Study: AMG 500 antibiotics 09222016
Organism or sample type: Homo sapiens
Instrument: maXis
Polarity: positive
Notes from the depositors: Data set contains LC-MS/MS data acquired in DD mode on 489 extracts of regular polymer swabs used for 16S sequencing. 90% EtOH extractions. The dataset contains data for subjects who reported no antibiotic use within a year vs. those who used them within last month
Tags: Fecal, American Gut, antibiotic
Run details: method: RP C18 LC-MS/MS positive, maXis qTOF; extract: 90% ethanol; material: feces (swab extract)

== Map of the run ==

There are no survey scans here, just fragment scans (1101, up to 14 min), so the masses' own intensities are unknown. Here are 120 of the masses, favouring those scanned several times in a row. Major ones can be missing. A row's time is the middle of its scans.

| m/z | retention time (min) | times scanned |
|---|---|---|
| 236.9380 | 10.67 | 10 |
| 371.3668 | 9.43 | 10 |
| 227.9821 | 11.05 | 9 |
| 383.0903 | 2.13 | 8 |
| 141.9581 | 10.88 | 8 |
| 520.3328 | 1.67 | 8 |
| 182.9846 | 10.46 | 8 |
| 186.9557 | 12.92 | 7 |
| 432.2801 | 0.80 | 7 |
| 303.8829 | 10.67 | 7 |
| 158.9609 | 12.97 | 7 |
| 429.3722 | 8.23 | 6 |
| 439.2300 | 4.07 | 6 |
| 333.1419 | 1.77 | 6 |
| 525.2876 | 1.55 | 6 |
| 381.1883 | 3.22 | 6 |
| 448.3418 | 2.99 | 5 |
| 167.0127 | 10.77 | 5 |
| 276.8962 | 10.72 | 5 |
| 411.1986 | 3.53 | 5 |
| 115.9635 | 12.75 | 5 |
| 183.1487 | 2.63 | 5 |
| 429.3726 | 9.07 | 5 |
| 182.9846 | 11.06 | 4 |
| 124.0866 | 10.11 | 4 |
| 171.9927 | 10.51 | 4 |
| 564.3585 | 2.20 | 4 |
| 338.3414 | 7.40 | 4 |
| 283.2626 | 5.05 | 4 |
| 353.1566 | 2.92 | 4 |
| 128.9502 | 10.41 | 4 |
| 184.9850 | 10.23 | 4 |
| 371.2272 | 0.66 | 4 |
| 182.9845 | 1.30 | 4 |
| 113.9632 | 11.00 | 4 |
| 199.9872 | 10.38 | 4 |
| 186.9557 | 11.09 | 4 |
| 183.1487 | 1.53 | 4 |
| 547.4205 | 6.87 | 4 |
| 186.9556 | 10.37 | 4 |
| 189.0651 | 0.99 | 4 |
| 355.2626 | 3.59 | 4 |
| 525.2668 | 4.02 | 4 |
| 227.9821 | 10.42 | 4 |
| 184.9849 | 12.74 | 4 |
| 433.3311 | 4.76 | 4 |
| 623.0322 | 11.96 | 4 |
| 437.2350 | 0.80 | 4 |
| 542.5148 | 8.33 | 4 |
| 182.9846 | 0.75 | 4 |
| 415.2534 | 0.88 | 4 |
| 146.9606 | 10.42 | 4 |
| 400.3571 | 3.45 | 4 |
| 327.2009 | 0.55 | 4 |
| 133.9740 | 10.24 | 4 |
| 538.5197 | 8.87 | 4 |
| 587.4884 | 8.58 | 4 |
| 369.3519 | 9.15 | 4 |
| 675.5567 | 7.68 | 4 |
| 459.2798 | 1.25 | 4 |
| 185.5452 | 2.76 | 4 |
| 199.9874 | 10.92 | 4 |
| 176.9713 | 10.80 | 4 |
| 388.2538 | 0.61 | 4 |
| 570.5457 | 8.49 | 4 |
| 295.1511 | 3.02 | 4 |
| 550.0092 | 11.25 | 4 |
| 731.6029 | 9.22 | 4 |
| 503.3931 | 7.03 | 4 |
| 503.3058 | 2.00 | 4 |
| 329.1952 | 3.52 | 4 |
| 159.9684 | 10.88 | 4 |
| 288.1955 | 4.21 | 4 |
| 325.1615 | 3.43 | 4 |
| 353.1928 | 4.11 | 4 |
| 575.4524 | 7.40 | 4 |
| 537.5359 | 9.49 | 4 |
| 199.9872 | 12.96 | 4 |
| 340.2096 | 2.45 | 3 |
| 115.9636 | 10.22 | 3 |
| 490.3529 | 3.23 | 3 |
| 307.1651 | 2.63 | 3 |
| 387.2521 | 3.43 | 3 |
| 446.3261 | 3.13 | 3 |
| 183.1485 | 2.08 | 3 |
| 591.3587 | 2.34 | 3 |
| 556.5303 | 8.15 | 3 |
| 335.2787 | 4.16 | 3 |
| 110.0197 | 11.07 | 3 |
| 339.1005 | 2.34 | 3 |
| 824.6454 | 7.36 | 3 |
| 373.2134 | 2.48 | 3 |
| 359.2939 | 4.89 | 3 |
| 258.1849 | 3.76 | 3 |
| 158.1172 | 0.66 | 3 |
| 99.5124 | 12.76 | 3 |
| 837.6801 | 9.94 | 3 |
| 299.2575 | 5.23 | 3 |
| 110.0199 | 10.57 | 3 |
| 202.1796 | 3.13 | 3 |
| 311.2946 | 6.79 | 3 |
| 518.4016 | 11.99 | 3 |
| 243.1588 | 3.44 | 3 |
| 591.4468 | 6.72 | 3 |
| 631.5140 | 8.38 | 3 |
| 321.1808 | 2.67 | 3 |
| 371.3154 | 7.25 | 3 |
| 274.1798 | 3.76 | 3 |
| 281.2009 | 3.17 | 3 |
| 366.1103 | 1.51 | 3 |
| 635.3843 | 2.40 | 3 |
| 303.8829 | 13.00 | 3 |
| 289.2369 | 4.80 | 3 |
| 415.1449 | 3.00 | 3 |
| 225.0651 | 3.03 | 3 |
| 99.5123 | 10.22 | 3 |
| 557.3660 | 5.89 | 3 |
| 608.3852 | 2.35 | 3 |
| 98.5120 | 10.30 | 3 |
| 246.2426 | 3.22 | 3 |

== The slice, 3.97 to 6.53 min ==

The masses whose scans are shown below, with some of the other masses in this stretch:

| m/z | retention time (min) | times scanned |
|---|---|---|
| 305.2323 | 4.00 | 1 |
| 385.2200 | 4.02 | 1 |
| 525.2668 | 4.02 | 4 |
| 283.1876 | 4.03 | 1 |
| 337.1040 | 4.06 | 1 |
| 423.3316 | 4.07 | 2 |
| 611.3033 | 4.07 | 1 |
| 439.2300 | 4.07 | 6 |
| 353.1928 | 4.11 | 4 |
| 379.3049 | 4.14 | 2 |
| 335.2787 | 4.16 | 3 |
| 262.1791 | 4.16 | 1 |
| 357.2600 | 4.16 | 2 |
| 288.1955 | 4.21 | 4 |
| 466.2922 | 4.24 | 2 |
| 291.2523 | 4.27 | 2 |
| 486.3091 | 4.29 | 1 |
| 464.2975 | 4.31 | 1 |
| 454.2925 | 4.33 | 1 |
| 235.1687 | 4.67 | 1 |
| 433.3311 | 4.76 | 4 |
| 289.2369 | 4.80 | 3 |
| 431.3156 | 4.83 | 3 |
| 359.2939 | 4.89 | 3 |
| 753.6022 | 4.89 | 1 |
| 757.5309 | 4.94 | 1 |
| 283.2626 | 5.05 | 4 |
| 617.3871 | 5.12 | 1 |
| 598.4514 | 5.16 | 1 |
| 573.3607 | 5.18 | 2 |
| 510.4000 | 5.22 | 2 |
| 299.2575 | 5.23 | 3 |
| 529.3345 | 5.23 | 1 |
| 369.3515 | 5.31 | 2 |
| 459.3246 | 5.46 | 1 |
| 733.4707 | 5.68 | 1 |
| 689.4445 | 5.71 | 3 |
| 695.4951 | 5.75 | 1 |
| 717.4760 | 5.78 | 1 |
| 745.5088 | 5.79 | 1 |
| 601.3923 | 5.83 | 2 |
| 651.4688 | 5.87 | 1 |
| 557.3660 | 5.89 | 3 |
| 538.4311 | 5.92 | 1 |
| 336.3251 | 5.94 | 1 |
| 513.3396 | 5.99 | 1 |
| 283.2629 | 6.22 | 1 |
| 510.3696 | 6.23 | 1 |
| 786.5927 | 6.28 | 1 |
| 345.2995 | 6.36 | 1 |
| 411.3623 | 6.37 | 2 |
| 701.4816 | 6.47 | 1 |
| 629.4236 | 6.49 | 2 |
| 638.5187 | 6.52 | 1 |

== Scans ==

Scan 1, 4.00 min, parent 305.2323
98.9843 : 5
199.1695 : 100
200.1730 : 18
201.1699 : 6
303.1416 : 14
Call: [M+H]+ of C16H32O5; best candidate, uncertain: 2-[2-(2-hydroxyethoxy)ethoxy]ethyl decanoate, CCCCCCCCCC(=O)OCCOCCOCCO. Estimated probability 0.52. Likely class: Fatty Acyls. A better scan would help confirm this.
Peak assignments:
  m/z 199.1695 C12H23O2+ (loss of C4H10O3)
Candidates for C16H32O5 [M+H]+, with the chance of each:
  2-[2-(2-hydroxyethoxy)ethoxy]ethyl decanoate, CCCCCCCCCC(=O)OCCOCCOCCO (52%)
  not listed (48%)

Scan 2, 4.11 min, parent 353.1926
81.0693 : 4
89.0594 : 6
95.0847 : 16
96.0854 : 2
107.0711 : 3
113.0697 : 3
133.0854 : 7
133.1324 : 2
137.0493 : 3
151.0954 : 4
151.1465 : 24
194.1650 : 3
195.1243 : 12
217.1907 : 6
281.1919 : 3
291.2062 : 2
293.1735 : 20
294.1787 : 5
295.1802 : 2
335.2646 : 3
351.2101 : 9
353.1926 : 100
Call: Ion C17H30NaO6+, likely [M+Na]+ of C17H30O6; structure open. Estimated probability 0.92.
Peak assignments:
  m/z 81.0693 C6H9+
  m/z 89.0594 C4H9O2+
  m/z 95.0847 C7H11+
  m/z 133.0854 C6H13O3+
  m/z 151.0954 C6H15O4+
  m/z 151.1465 C11H19+
  m/z 293.1735 C17H25O4+
  m/z 353.1926 precursor
Candidates for C17H30O6 [M+Na]+, with the chance of each:
  CCCCCCCCC(OC(C)=O)C(COC(C)=O)OC(C)=O (in silico) (5%)
  2,2-bis(acetyloxymethyl)nonyl acetate, CCCCCCCC(COC(C)=O)(COC(C)=O)COC(C)=O (5%)
  not listed (90%)

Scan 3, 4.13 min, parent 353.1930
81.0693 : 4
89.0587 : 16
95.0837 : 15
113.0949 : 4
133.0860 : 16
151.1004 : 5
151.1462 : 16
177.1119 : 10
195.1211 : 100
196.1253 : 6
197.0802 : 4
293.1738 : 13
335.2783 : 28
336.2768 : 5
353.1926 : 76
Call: Ion C17H30NaO6+, likely [M+Na]+ of C17H30O6; structure open. Estimated probability 0.94.
Peak assignments:
  m/z 81.0693 C6H9+
  m/z 89.0587 C4H9O2+
  m/z 113.0949 C7H13O+
  m/z 133.0860 C6H13O3+
  m/z 177.1119 C8H17O4+ (loss of C9H13NaO2)
  m/z 195.1211 C8H19O5+ (loss of C9H11NaO)
  m/z 197.0802 C10H13O4+
  m/z 293.1738 C17H25O4+
  m/z 353.1926 precursor
Candidates for C17H30O6 [M+Na]+, with the chance of each:
  CCCCCCCCC(OC(C)=O)C(COC(C)=O)OC(C)=O (in silico) (5%)
  2,2-bis(acetyloxymethyl)nonyl acetate, CCCCCCCC(COC(C)=O)(COC(C)=O)COC(C)=O (5%)
  not listed (90%)

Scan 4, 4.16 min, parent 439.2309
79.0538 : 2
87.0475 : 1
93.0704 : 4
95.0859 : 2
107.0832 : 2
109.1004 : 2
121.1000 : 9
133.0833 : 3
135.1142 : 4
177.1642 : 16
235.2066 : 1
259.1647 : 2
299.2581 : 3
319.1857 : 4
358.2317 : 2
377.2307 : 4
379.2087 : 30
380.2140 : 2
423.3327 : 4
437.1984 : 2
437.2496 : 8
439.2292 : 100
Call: Ion C21H36NaO8+, likely [M+Na]+ of C21H36O8; structure open. Estimated probability 0.95. Likely class: Carboxylic acids and derivatives.
Peak assignments:
  m/z 79.0538 C6H7+
  m/z 93.0704 C7H9+
  m/z 95.0859 C7H11+
  m/z 109.1004 C8H13+
  m/z 121.1000 C9H13+
  m/z 177.1642 C13H21+
  m/z 259.1647 C15H24NaO2+ (loss of C6H12O6)
  m/z 299.2581 C18H35O3+ (loss of C3HNaO5)
  m/z 319.1857 C17H28NaO4+ (loss of C4H8O4)
  m/z 377.2307 C20H34NaO5+ (loss of CH2O3)
  m/z 379.2087 C19H32NaO6+ (loss of C2H4O2)
  m/z 439.2292 precursor

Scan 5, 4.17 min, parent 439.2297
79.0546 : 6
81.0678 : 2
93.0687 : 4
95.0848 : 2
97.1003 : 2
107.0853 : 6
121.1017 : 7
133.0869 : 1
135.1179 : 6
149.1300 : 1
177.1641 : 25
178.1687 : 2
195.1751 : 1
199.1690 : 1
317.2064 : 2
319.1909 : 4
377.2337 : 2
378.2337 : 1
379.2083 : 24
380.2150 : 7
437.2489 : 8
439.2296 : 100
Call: Ion C21H36NaO8+, likely [M+Na]+ of C21H36O8; structure open. Estimated probability 0.95. Likely class: Carboxylic acids and derivatives.
Peak assignments:
  m/z 79.0546 C6H7+
  m/z 93.0687 C7H9+
  m/z 95.0848 C7H11+
  m/z 97.1003 C7H13+
  m/z 107.0853 C8H11+
  m/z 121.1017 C9H13+
  m/z 177.1641 C13H21+
  m/z 199.1690 C12H23O2+
  m/z 317.2064 C18H30NaO3+ (loss of C3H6O5)
  m/z 319.1909 C19H27O4+
  m/z 379.2083 C19H32NaO6+ (loss of C2H4O2)
  m/z 439.2296 precursor

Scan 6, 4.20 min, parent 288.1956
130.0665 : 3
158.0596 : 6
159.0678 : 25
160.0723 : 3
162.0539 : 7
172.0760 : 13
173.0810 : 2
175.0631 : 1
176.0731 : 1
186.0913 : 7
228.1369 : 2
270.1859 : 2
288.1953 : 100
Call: Level 3: related to the [M+H]+ ion of a known compound, CCCCCCCCCc1c(C)c(O)c2ccccc2[n+]1[O-], with -CH2 (-14.0157 Da). Ion C18H26NO2+, neutral C18H25NO2. The formula is firmer than the structure.
Peak assignments:
  m/z 158.0596 C10H8NO+ (loss of C8H18O)
  m/z 159.0678 C10H9NO+•
  m/z 162.0539 C9H8NO2+ (loss of C9H18)
  m/z 172.0760 C11H10NO+ (loss of C7H16O)
  m/z 186.0913 C12H12NO+ (loss of C6H14O)
  m/z 228.1369 C15H18NO+ (loss of C3H8O)
  m/z 270.1859 C18H24NO+ (loss of H2O)
  m/z 288.1953 precursor

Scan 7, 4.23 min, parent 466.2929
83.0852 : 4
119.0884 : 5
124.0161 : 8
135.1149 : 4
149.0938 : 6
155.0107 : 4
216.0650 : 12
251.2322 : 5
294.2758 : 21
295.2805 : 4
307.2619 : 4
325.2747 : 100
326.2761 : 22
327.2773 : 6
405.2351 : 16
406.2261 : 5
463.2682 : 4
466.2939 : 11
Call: lysophosphatidylethanolamine; LPE 17:1; C22H44NO7P; [M+H]+.
Peak assignments:
  m/z 83.0852 C6H11+
  m/z 124.0161 C2H7NO3P+
  m/z 155.0107 C3H8O5P+
  m/z 307.2619 C20H35O2+
  m/z 325.2747 C20H37O3+ (loss of C2H8NO4P)
  m/z 466.2939 precursor

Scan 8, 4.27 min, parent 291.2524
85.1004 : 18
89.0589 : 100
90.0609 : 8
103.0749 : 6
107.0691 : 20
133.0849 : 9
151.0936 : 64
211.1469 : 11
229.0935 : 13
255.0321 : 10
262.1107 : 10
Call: Ion C16H35O4+, likely [M+H]+ of C16H34O4; structure open. Estimated probability 0.96. Likely class: Organooxygen compounds.
Peak assignments:
  m/z 85.1004 C6H13+
  m/z 103.0749 C5H11O2+ (loss of C11H24O2)
  m/z 107.0691 C4H11O3+ (loss of C12H24O)

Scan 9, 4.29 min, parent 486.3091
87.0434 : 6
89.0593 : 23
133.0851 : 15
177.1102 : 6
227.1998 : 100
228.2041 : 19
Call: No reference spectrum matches. No confident formula. Small ions: 89.0593 C4H9O2+, 87.0434 C4H7O2+.

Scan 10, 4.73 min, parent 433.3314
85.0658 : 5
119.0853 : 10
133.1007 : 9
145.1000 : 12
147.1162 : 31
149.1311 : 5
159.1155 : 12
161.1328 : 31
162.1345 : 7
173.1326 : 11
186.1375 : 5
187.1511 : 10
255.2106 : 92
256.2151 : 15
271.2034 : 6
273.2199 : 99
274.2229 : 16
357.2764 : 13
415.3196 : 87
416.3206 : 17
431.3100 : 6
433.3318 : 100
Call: The ion is C27H45O4+. Estimated probability 1.00.
Peak assignments:
  m/z 119.0853 C9H11+
  m/z 133.1007 C10H13+
  m/z 145.1000 C11H13+
  m/z 147.1162 C11H15+
  m/z 149.1311 C11H17+
  m/z 159.1155 C12H15+
  m/z 161.1328 C12H17+
  m/z 173.1326 C13H17+
  m/z 255.2106 C19H27+ (loss of C8H18O4)
  m/z 271.2034 C19H27O+ (loss of C8H18O3)
  m/z 273.2199 C19H29O+ (loss of C8H16O3)
  m/z 357.2764 C24H37O2+ (loss of C3H8O2)
  m/z 415.3196 C27H43O3+ (loss of H2O)
  m/z 433.3318 precursor

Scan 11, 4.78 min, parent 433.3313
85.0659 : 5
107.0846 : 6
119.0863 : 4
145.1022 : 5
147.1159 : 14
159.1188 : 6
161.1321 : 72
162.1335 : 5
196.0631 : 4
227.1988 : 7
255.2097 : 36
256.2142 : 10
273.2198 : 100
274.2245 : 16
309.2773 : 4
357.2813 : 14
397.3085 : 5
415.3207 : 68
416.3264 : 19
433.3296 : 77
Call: The ion is C27H45O4+. Estimated probability 1.00.
Peak assignments:
  m/z 107.0846 C8H11+
  m/z 147.1159 C11H15+
  m/z 161.1321 C12H17+
  m/z 227.1988 C14H27O2+
  m/z 255.2097 C19H27+ (loss of C8H18O4)
  m/z 273.2198 C19H29O+ (loss of C8H16O3)
  m/z 309.2773 C20H37O2+ (loss of C7H8O2)
  m/z 397.3085 C27H41O2+ (loss of 2 H2O)
  m/z 415.3207 C27H43O3+ (loss of H2O)
  m/z 433.3296 precursor

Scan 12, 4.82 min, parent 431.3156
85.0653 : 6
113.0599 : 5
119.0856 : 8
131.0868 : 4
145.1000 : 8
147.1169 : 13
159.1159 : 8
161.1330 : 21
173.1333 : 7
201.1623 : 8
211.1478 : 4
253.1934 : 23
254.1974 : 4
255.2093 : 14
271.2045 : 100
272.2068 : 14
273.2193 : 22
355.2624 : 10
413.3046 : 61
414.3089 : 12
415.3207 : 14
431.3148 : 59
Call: The ion is C27H43O4+. Estimated probability 1.00. Likely class: Steroids and steroid derivatives.
Peak assignments:
  m/z 85.0653 C5H9O+
  m/z 113.0599 C6H9O2+
  m/z 119.0856 C9H11+
  m/z 145.1000 C11H13+
  m/z 147.1169 C11H15+
  m/z 159.1159 C12H15+
  m/z 161.1330 C12H17+
  m/z 201.1623 C15H21+
  m/z 211.1478 C16H19+
  m/z 253.1934 C19H25+ (loss of C8H18O4)
  m/z 255.2093 C19H27+ (loss of C8H16O4)
  m/z 271.2045 C19H27O+ (loss of C8H16O3)
  m/z 273.2193 C19H29O+ (loss of C8H14O3)
  m/z 355.2624 C24H35O2+ (loss of C3H8O2)
  m/z 413.3046 C27H41O3+ (loss of H2O)
  m/z 431.3148 precursor

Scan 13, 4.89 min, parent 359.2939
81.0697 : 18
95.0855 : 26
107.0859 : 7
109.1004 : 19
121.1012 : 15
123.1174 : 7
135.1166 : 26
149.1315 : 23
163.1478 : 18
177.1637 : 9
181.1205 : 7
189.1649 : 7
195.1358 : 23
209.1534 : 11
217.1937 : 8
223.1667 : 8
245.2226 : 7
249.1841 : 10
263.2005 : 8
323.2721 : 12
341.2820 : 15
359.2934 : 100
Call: The ion is C24H39O2+. Estimated probability 1.00. Likely class: Steroids and steroid derivatives.
Peak assignments:
  m/z 81.0697 C6H9+
  m/z 95.0855 C7H11+
  m/z 107.0859 C8H11+
  m/z 109.1004 C8H13+
  m/z 121.1012 C9H13+
  m/z 123.1174 C9H15+
  m/z 135.1166 C10H15+
  m/z 149.1315 C11H17+
  m/z 163.1478 C12H19+ (loss of C12H20O2)
  m/z 177.1637 C13H21+ (loss of C11H18O2)
  m/z 181.1205 C11H17O2+ (loss of C13H22)
  m/z 209.1534 C13H21O2+ (loss of C11H18)
  m/z 217.1937 C16H25+ (loss of C8H14O2)
  m/z 249.1841 C16H25O2+ (loss of C8H14)
  m/z 263.2005 C17H27O2+ (loss of C7H12)
  m/z 323.2721 C24H35+ (loss of 2 H2O)
  m/z 341.2820 C24H37O+ (loss of H2O)
  m/z 359.2934 precursor

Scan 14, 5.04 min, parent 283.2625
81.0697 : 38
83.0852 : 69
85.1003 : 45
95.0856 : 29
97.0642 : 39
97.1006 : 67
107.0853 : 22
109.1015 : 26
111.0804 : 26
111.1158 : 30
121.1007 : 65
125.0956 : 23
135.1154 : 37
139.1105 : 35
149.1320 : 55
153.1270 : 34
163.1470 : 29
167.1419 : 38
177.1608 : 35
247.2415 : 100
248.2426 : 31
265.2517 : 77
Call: The ion is C18H35O2+. Estimated probability 1.00.
Peak assignments:
  m/z 81.0697 C6H9+
  m/z 83.0852 C6H11+
  m/z 85.1003 C6H13+ (loss of C12H22O2)
  m/z 95.0856 C7H11+ (loss of C11H24O2)
  m/z 97.0642 C6H9O+ (loss of C12H26O)
  m/z 97.1006 C7H13+ (loss of C11H22O2)
  m/z 107.0853 C8H11+
  m/z 109.1015 C8H13+ (loss of C10H22O2)
  m/z 111.0804 C7H11O+ (loss of C11H24O)
  m/z 111.1158 C8H15+ (loss of C10H20O2)
  m/z 121.1007 C9H13+
  m/z 125.0956 C8H13O+ (loss of C10H22O)
  m/z 135.1154 C10H15+
  m/z 139.1105 C9H15O+ (loss of C9H20O)
  m/z 149.1320 C11H17+
  m/z 153.1270 C10H17O+ (loss of C8H18O)
  m/z 167.1419 C11H19O+ (loss of C7H16O)
  m/z 247.2415 C18H31+ (loss of 2 H2O)
  m/z 265.2517 C18H33O+ (loss of H2O)

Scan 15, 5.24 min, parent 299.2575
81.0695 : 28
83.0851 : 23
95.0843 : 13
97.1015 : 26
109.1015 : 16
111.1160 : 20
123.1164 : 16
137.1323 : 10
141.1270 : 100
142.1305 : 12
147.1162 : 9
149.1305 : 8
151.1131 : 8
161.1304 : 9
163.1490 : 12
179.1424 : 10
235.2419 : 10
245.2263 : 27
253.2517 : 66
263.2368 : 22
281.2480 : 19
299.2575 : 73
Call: The ion is C18H35O3+. Estimated probability 1.00.
Peak assignments:
  m/z 81.0695 C6H9+
  m/z 83.0851 C6H11+
  m/z 95.0843 C7H11+
  m/z 97.1015 C7H13+
  m/z 109.1015 C8H13+ (loss of C10H22O3)
  m/z 111.1160 C8H15+ (loss of C10H20O3)
  m/z 123.1164 C9H15+ (loss of C9H20O3)
  m/z 137.1323 C10H17+ (loss of C8H18O3)
  m/z 141.1270 C9H17O+ (loss of C9H18O2)
  m/z 147.1162 C11H15+
  m/z 235.2419 C17H31+ (loss of CH2O2 + H2O)
  m/z 245.2263 C18H29+ (loss of 3 H2O)
  m/z 253.2517 C17H33O+ (loss of CH2O2)
  m/z 263.2368 C18H31O+ (loss of 2 H2O)
  m/z 281.2480 C18H33O2+ (loss of H2O)
  m/z 299.2575 precursor

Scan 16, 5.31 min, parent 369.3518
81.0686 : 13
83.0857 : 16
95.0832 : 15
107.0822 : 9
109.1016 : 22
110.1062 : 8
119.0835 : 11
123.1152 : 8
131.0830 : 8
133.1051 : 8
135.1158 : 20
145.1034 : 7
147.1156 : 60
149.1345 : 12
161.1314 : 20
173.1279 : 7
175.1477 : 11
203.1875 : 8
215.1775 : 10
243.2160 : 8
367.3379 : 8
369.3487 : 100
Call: The ion is C27H45+. Estimated probability 0.99. Likely class: Steroids and steroid derivatives.
Peak assignments:
  m/z 81.0686 C6H9+
  m/z 83.0857 C6H11+
  m/z 109.1016 C8H13+
  m/z 135.1158 C10H15+
  m/z 147.1156 C11H15+
  m/z 161.1314 C12H17+
  m/z 175.1477 C13H19+ (loss of C14H26)
  m/z 215.1775 C16H23+ (loss of C11H22)
  m/z 369.3487 precursor
Candidates, with the chance of each:
  CC(C)CCCC(C)C1CCC2C3C=CC4=CCCCC4(C)C3CCC12C as [M+H]+ (7%)
  Cholesta-3,5-diene, CC(C)CCCC(C)C1CCC2C3CC=C4C=CCCC4(C)C3CCC12C as [M+H]+ (4%)
  CC(C)CCCC(C)C1CCC2C3CC(O)C4=CCCCC4(C)C3CCC12C as [M+H-H2O]+ (3%)
  not listed (86%)

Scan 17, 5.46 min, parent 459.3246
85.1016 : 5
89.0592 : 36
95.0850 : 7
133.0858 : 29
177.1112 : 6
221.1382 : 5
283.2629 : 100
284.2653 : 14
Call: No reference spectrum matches. No confident formula. Small ions: 133.0858 C6H13O3+, 95.0850 C7H11+, 89.0592 C4H9O2+.

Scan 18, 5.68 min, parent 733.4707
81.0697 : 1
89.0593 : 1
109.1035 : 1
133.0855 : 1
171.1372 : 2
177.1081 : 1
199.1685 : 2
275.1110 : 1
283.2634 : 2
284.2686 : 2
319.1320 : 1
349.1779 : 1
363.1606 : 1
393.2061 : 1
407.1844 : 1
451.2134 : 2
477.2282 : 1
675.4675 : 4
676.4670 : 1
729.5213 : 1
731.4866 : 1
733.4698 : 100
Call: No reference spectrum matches. No confident formula. Small ions: 89.0593 C4H9O2+, 81.0697 C6H9+.

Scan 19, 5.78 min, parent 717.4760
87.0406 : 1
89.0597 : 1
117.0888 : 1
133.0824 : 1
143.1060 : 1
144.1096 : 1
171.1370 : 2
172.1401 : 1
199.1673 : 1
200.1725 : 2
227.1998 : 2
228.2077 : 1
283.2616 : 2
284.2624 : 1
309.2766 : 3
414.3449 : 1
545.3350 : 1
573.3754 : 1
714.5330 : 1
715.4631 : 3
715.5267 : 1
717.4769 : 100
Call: Tentative composition C36H70NaO12+. The call may need more than this one scan. Estimated probability 0.55.
Peak assignments:
  m/z 89.0597 C4H9O2+
  m/z 143.1060 C8H15O2+
  m/z 171.1370 C10H19O2+
  m/z 199.1673 C12H23O2+
  m/z 227.1998 C14H27O2+
  m/z 283.2616 C18H35O2+
  m/z 717.4769 precursor
Candidates for C36H70O12 [M+Na]+, with the chance of each:
  CCCCCCCCCCCCCCCCCC(=O)OCCOCCOCCOCCOCCOCCOCCOCCOCC(=O)O (20%)
  not listed (80%)

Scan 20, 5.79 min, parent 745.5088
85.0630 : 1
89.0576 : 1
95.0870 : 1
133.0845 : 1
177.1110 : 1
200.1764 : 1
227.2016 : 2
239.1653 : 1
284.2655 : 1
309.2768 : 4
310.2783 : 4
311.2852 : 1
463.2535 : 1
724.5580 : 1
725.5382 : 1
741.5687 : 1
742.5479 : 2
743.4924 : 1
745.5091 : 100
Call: Tentative composition C38H74NaO12+.

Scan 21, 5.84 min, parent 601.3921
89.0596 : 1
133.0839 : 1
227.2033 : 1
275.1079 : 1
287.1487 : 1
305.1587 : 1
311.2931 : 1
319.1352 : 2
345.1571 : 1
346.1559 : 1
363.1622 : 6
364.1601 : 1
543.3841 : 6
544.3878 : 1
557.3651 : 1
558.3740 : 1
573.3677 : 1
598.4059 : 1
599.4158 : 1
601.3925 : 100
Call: Likely CCCCCCCCCCCCCCCC(=O)OCCOCCOCCOCCOCCOCCOCC(=O)O or a close isomer (C30H58O10, [M+Na]+). Estimated probability 0.72.
Peak assignments:
  m/z 89.0596 C4H9O2+
  m/z 275.1079 C10H20NaO7+
  m/z 287.1487 C14H23O6+
  m/z 305.1587 C14H25O7+
  m/z 311.2931 C20H39O2+
  m/z 319.1352 C12H24NaO8+
  m/z 601.3925 precursor

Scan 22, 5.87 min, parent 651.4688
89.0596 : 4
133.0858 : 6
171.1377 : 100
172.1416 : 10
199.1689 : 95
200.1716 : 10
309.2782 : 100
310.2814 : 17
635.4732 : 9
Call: Ion C34H67O11+, likely [M+H]+ of C34H66O11; structure open. Estimated probability 0.74.
Peak assignments:
  m/z 89.0596 C4H9O2+
  m/z 133.0858 C6H13O3+
  m/z 171.1377 C10H19O2+
  m/z 199.1689 C12H23O2+
  m/z 309.2782 C20H37O2+
Candidates for C34H66O11 [M+H]+, with the chance of each:
  CCCCCCCCCC(=O)OCCOCCOCCOCCOCCOCCOCCOCCOC(=O)CCCCCCC (19%)
  CCCCCCCCC=CCCCCCCCC(=O)OCCOCCOCCOCCOCCOCCOCCOCCOO (in silico) (3%)
  CCCCCCC(O)CC=CCCCCCCCC(=O)OCCOCCOCCOCCOCCOCCOCCOCCO (in silico) (3%)
  not listed (75%)

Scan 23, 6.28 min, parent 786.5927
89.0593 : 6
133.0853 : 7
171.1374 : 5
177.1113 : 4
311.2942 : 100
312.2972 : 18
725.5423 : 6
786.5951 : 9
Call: [M+NH4]+ of C40H80O13; a weak lead is CCCCCCCCCCCCCCCCCC(=O)OCCOCCOCCOCCOCCOCCOCCOCCOCCOCCOCCO or something close to it. Estimated probability 0.54. Likely class: Fatty Acyls.
Peak assignments:
  m/z 89.0593 C4H9O2+
  m/z 133.0853 C6H13O3+
  m/z 171.1374 C10H19O2+
  m/z 177.1113 C8H17O4+
  m/z 311.2942 C20H39O2+
  m/z 725.5423 C38H77O12+ (loss of C2H7NO)
  m/z 786.5951 precursor

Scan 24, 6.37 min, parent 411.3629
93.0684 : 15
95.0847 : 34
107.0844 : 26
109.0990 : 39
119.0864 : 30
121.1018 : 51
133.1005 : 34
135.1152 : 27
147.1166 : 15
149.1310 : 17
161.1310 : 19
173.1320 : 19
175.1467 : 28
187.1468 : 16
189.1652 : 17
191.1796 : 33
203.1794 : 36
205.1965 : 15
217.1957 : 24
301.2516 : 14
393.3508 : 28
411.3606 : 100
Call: The ion is C29H47O+. Estimated probability 1.00.
Peak assignments:
  m/z 95.0847 C7H11+
  m/z 107.0844 C8H11+
  m/z 121.1018 C9H13+
  m/z 133.1005 C10H13+
  m/z 147.1166 C11H15+
  m/z 149.1310 C11H17+
  m/z 161.1310 C12H17+
  m/z 173.1320 C13H17+
  m/z 175.1467 C13H19+
  m/z 187.1468 C14H19+
  m/z 191.1796 C14H23+
  m/z 203.1794 C15H23+
  m/z 217.1957 C16H25+ (loss of C13H22O)
  m/z 301.2516 C21H33O+ (loss of C8H14)
  m/z 393.3508 C29H45+ (loss of H2O)
  m/z 411.3606 precursor

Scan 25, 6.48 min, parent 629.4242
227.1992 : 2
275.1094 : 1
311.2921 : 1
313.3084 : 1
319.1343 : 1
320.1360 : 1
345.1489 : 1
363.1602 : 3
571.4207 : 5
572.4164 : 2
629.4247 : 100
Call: Ion C32H62NaO10+, likely [M+Na]+ of C32H62O10; structure open. Estimated probability 0.92. Likely class: Carboxylic acids and derivatives.
Peak assignments:
  m/z 227.1992 C14H27O2+
  m/z 275.1094 C10H20NaO7+
  m/z 311.2921 C20H39O2+
  m/z 313.3084 C20H41O2+
  m/z 319.1343 C12H24NaO8+
  m/z 363.1602 C14H28NaO9+
  m/z 571.4207 C32H59O8+
  m/z 629.4247 precursor
Candidates for C32H62O10 [M+Na]+, with the chance of each:
  CCCCCCCCCCCCCCCCCC(=O)OCCOCCOCCOCCOCCOCCOCC(=O)O (51%)
  not listed (49%)

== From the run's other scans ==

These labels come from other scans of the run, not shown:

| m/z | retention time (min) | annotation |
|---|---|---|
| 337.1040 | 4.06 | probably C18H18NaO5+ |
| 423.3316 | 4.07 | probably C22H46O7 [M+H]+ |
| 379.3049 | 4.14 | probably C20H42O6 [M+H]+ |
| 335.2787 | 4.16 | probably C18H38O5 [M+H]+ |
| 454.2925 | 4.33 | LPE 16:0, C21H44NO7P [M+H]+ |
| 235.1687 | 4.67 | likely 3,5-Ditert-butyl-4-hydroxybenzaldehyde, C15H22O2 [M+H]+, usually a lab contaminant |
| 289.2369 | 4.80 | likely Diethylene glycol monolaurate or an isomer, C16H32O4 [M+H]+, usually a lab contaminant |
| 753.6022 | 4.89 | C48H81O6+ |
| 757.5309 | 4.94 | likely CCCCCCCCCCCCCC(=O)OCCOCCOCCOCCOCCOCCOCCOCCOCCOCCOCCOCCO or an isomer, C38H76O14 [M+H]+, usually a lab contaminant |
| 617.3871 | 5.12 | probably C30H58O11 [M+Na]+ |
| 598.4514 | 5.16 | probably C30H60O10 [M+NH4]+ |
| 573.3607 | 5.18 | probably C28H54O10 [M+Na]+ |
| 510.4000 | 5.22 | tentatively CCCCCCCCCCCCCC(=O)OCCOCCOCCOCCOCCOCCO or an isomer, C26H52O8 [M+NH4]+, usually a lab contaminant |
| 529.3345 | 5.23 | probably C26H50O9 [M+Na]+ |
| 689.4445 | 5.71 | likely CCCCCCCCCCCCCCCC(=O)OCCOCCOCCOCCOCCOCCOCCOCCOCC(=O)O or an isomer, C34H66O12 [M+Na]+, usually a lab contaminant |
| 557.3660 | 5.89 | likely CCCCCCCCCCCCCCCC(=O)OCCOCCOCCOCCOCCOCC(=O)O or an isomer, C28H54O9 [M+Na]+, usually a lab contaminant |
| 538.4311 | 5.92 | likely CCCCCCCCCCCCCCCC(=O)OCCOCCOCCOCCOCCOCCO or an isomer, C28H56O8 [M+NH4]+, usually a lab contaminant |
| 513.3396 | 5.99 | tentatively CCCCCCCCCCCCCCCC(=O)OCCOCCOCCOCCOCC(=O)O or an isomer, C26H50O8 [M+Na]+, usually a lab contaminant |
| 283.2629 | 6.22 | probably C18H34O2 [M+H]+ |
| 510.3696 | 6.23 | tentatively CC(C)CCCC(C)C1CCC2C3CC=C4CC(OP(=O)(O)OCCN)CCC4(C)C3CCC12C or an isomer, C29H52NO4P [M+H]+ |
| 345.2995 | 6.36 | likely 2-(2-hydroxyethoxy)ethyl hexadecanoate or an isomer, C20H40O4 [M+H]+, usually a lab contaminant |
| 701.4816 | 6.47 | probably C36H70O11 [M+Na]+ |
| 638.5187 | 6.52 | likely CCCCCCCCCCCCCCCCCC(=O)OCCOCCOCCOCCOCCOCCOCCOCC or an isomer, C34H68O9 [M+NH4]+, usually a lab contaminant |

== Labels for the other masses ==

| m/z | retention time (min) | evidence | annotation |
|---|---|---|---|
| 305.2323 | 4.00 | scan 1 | tentatively 2-[2-(2-hydroxyethoxy)ethoxy]ethyl decanoate, C16H32O5 [M+H]+, usually a lab contaminant |
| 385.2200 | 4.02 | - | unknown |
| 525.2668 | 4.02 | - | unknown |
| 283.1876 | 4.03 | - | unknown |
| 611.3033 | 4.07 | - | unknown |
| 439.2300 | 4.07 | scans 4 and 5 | probably C21H36O8 [M+Na]+ |
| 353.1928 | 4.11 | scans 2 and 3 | probably C17H30O6 [M+Na]+ |
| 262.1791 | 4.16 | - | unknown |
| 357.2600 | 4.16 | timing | probably [M+Na]+ of the molecule that gives 335.2787 (C18H38O5) |
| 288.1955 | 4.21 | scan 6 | probably C18H25NO2 [M+H]+ |
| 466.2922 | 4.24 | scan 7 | LPE 17:1, C22H44NO7P [M+H]+ |
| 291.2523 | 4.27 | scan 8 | probably C16H34O4 [M+H]+ |
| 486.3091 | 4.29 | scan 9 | unknown |
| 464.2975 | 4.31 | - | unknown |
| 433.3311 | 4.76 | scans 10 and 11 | C27H45O4+ |
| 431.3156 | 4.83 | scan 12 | C27H43O4+ |
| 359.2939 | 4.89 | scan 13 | C24H39O2+ |
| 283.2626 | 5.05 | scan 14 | C18H35O2+ |
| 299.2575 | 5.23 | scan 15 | C18H35O3+ |
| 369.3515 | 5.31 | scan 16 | C27H45+ |
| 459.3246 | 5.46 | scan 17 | unknown |
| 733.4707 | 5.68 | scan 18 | unknown |
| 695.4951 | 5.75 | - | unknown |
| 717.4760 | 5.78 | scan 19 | tentatively C36H70NaO12+ |
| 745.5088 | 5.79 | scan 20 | tentatively C38H74NaO12+ |
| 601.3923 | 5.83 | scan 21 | likely CCCCCCCCCCCCCCCC(=O)OCCOCCOCCOCCOCCOCCOCC(=O)O or an isomer, C30H58O10 [M+Na]+, usually a lab contaminant |
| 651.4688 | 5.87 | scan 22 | probably C34H66O11 [M+H]+ |
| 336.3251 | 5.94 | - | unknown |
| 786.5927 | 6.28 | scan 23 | tentatively CCCCCCCCCCCCCCCCCC(=O)OCCOCCOCCOCCOCCOCCOCCOCCOCCOCCOCCO or an isomer, C40H80O13 [M+NH4]+, usually a lab contaminant |
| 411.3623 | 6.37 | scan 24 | C29H47O+ |
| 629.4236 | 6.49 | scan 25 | probably C32H62O10 [M+Na]+ |

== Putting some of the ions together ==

- At 4.16 min, 2 masses probably come from one molecule, C18H38O5: 335.2787 [M+H]+ and 357.2600 [M+Na]+.